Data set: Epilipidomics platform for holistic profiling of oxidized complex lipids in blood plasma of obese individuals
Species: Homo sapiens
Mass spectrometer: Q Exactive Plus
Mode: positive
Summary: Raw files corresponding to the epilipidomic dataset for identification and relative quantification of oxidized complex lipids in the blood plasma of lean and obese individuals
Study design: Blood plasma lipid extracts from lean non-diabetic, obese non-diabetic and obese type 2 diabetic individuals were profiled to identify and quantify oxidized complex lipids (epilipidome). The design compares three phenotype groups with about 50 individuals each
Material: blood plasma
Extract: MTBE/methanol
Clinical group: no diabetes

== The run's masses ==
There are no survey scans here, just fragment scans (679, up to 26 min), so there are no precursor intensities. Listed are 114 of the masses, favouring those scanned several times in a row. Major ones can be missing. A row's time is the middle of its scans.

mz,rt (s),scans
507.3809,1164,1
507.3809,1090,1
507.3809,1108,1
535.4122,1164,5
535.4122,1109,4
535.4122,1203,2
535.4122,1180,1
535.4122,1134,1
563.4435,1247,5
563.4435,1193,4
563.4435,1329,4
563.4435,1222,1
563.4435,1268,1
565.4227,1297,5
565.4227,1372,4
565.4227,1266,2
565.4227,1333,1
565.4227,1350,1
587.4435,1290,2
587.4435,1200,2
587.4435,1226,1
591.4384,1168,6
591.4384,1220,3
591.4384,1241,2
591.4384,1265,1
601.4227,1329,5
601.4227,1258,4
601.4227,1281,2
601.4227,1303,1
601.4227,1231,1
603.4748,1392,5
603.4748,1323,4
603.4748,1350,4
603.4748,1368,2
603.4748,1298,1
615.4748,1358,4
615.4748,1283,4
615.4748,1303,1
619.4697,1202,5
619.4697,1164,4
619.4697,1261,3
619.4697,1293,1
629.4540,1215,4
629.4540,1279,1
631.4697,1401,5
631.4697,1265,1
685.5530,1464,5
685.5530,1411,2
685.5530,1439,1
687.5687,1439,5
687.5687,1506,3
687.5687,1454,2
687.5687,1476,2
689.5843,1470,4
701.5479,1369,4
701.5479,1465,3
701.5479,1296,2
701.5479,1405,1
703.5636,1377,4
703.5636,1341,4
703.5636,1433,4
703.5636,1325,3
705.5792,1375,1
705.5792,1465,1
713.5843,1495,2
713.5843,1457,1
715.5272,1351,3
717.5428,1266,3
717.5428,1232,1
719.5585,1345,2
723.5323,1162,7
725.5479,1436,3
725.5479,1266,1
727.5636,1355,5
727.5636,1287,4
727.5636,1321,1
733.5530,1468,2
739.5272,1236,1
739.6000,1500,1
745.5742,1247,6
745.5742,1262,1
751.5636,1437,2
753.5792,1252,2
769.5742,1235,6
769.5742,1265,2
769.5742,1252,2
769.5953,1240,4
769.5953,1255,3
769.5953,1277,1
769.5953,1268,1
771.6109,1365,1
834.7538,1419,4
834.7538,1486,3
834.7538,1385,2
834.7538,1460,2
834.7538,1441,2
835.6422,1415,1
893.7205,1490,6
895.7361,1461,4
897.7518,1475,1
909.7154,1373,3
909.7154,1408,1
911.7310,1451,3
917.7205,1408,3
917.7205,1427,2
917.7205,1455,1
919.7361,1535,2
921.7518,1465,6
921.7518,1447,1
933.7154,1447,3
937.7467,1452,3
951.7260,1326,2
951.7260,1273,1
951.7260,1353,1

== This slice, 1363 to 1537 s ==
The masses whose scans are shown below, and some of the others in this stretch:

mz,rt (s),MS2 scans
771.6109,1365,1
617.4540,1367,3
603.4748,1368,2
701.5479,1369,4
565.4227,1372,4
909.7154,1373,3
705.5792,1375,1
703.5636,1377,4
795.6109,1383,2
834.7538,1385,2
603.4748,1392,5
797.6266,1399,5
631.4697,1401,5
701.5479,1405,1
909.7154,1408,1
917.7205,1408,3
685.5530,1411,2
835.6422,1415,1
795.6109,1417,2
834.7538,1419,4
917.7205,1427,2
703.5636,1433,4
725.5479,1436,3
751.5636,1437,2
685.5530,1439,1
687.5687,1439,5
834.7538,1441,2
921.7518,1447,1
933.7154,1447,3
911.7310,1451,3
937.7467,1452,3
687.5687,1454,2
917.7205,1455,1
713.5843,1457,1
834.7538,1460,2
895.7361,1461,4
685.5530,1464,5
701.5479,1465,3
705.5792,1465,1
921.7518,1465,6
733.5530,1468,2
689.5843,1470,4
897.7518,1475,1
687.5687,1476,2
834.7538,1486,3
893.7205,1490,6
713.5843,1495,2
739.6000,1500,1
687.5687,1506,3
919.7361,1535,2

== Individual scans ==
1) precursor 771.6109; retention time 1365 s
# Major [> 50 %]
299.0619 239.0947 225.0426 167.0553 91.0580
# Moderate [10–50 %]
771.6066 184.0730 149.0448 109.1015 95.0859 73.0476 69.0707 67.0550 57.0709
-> Likely siloxane background ion. (p = 0.95)

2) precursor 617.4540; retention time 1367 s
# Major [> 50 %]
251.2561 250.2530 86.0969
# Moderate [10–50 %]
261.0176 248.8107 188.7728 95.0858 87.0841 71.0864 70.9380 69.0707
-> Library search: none. No formula scored well. By mass alone: 95.0858 C7H11+, 86.0969 C5H12N+. Often a marker: 86.0969 (leucine or isoleucine immonium); isomers are possible.

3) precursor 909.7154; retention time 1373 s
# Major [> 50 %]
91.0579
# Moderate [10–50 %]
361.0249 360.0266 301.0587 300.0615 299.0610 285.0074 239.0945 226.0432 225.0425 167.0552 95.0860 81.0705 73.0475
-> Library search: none. No formula scored well. By mass alone: 95.0860 C7H11+, 81.0705 C6H9+.

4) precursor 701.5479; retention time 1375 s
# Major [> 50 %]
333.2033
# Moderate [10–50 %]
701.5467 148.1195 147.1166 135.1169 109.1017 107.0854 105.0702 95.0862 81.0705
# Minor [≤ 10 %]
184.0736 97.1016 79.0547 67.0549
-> Ion formula probably C45H74NaO4+.

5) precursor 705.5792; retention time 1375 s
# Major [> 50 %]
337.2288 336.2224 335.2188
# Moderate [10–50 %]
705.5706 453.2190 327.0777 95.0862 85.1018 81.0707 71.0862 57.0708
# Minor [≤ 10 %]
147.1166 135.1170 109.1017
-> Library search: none. No formula scored well. By mass alone: 135.1170 C10H15+, 109.1017 C8H13+, 95.0862 C7H11+, 85.1018 C6H13+, 71.0862 C5H11+.

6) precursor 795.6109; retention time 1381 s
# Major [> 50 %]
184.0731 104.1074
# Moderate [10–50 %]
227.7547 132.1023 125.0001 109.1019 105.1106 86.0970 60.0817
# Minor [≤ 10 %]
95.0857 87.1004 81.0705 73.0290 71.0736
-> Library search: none. No formula scored well. By mass alone: 132.1023 C6H14NO2+, 109.1019 C8H13+, 104.1074 C5H14NO+, 86.0970 C5H12N+, 81.0705 C6H9+. Often a marker: 104.1074 (choline); isomers are possible.

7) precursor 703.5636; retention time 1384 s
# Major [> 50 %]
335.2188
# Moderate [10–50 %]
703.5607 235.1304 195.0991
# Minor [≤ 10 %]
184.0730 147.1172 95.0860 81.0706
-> Assigned ions: 195.0991 C9H16NaO3+, 147.1172 C11H15+, 95.0860 C7H11+, 81.0706 C6H9+. Ion formula probably C45H76NaO4+.

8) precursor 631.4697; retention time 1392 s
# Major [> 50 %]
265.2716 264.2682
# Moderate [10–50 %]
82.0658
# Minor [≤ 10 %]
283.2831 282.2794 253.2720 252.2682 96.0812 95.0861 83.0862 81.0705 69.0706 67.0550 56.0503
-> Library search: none. No formula scored well. By mass alone: 82.0658 C5H8N+, 81.0705 C6H9+, 69.0706 C5H9+, 67.0550 C5H7+.

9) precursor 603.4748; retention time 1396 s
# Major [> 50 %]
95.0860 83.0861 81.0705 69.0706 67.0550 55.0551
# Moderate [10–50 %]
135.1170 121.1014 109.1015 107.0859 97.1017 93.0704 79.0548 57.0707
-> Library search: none. Ranked ion formulas (unconfirmed): C34H68O6P+, score 0.41. By mass alone: 109.1015 C8H13+, 95.0860 C7H11+, 83.0861 C6H11+, 81.0705 C6H9+, 69.0706 C5H9+.

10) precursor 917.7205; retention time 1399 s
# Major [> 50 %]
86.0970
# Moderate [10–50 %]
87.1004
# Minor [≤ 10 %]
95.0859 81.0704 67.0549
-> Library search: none. No formula scored well. By mass alone: 95.0859 C7H11+, 86.0970 C5H12N+, 67.0549 C5H7+. Often a marker: 86.0970 (leucine or isoleucine immonium); isomers are possible.

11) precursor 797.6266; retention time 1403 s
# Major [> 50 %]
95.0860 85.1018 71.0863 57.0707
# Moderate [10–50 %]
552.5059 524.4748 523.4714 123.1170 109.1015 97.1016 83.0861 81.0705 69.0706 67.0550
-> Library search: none. No formula scored well. By mass alone: 109.1015 C8H13+, 95.0860 C7H11+, 85.1018 C6H13+, 81.0705 C6H9+, 71.0863 C5H11+.

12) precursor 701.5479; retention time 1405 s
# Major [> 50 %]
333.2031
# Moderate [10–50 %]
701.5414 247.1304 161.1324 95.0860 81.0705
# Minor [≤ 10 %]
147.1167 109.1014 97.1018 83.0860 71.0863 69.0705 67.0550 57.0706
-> Fragment formulas: 161.1324 C12H17+, 109.1014 C8H13+, 95.0860 C7H11+, 81.0705 C6H9+. Ion formula probably C45H74NaO4+.

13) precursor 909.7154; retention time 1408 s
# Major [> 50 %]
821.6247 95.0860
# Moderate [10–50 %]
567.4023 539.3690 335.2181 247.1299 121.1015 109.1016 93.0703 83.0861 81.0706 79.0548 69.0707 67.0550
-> Fragment formulas: 95.0860 C7H11+, 81.0706 C6H9+, 67.0550 C5H7+. Ion formula probably C55H98NaO8+. (p = 0.80)

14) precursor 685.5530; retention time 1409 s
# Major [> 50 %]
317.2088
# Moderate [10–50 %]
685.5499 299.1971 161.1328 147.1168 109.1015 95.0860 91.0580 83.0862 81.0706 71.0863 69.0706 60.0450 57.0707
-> Ion formula probably C45H74NaO3+. A better scan would help confirm this.

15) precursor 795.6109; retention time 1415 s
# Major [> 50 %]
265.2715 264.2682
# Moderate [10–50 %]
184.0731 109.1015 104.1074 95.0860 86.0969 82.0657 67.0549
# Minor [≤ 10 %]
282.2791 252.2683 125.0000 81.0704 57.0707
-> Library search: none. No formula scored well. By mass alone: 109.1015 C8H13+, 104.1074 C5H14NO+, 86.0969 C5H12N+, 82.0657 C5H8N+, 67.0549 C5H7+. Often a marker: 104.1074 (choline); isomers are possible.

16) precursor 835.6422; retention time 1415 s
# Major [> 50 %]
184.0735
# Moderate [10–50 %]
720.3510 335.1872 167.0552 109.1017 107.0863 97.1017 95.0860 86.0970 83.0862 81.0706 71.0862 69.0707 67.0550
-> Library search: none. No formula scored well. By mass alone: 109.1017 C8H13+, 95.0860 C7H11+, 86.0970 C5H12N+, 81.0706 C6H9+, 71.0862 C5H11+.

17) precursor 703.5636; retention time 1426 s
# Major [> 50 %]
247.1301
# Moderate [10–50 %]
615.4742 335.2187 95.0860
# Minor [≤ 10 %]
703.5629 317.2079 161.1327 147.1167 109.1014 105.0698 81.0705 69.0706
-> Ion formula probably C45H76NaO4+.

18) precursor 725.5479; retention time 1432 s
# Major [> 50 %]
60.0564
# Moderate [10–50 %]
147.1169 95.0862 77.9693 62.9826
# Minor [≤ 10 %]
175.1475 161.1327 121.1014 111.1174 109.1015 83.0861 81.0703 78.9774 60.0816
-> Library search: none. No formula scored well. By mass alone: 161.1327 C12H17+, 109.1015 C8H13+, 95.0862 C7H11+, 83.0861 C6H11+, 81.0703 C6H9+.

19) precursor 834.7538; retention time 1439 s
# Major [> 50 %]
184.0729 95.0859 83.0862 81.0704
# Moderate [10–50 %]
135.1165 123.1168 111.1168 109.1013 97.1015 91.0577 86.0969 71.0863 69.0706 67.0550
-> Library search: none. No formula scored well. By mass alone: 95.0859 C7H11+, 86.0969 C5H12N+, 83.0862 C6H11+, 81.0704 C6H9+, 69.0706 C5H9+.

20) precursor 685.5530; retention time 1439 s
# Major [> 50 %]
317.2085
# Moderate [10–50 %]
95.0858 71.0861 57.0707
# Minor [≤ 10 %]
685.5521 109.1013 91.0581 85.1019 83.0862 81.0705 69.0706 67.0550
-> Ion formula probably C45H74NaO3+.

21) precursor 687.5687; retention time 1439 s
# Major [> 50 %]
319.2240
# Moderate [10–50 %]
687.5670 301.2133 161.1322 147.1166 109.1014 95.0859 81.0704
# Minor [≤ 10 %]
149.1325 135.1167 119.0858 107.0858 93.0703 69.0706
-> Ion formula probably C45H76NaO3+.

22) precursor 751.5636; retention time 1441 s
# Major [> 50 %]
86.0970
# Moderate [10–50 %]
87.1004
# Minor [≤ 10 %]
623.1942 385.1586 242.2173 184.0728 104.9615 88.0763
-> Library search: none. No formula scored well. By mass alone: 88.0763 C4H10NO+, 86.0970 C5H12N+.

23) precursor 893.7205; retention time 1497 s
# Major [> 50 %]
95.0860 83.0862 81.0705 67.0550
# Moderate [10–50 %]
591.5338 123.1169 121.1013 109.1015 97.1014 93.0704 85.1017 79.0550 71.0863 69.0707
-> Ion C55H98NaO7+, likely [M+Na]+ of C55H98O7; structure open. (p = 0.73)

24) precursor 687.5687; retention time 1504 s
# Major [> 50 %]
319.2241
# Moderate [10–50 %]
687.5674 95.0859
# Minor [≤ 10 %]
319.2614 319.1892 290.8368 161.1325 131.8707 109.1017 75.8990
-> Ion formula probably C45H76NaO3+. A better scan would help confirm this.

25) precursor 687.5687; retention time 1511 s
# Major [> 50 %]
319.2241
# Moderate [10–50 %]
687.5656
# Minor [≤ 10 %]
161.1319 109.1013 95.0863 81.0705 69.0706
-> Ion formula probably C45H76NaO3+.

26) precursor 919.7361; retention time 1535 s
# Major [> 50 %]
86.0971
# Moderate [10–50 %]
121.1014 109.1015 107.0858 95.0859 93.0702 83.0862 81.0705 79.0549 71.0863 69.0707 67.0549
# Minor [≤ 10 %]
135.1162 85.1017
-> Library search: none. No formula scored well. By mass alone: 95.0859 C7H11+, 86.0971 C5H12N+, 83.0862 C6H11+, 81.0705 C6H9+, 67.0549 C5H7+. Often a marker: 86.0971 (leucine or isoleucine immonium); isomers are possible.

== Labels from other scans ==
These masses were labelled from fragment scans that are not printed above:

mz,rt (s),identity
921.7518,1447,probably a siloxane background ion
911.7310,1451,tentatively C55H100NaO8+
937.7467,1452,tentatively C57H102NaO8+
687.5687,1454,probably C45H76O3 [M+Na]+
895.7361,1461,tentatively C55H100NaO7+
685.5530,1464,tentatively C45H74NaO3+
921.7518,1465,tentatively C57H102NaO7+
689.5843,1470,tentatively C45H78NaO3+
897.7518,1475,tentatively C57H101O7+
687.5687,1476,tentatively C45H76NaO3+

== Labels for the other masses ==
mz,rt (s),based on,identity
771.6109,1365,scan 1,probably a siloxane background ion
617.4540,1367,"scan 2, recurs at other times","unlabelled (perhaps background, or a peak's tail)"
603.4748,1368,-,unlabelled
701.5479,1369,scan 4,tentatively C45H74NaO4+
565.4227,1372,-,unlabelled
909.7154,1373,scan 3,unlabelled
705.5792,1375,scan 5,unlabelled
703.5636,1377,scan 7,tentatively C45H76NaO4+
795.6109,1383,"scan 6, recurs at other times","unlabelled (perhaps background, or a peak's tail)"
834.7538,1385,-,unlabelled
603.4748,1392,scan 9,unlabelled
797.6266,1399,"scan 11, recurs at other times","unlabelled (perhaps background, or a peak's tail)"
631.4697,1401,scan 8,unlabelled
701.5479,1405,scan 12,tentatively C45H74NaO4+
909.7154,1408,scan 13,tentatively C55H98NaO8+
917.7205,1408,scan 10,unlabelled
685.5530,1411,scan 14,tentatively C45H74NaO3+
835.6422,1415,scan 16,unlabelled
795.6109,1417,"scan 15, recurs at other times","unlabelled (perhaps background, or a peak's tail)"
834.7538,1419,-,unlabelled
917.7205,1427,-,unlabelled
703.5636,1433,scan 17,tentatively C45H76NaO4+
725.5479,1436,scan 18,unlabelled
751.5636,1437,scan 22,unlabelled
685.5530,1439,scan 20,tentatively C45H74NaO3+
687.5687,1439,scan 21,tentatively C45H76NaO3+
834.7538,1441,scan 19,unlabelled
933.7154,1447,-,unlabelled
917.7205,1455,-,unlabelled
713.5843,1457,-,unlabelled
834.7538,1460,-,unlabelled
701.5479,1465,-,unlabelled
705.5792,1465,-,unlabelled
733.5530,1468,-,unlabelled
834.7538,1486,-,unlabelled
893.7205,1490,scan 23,probably C55H98O7 [M+Na]+
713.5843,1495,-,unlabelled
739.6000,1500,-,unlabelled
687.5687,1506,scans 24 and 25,tentatively C45H76NaO3+
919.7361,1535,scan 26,unlabelled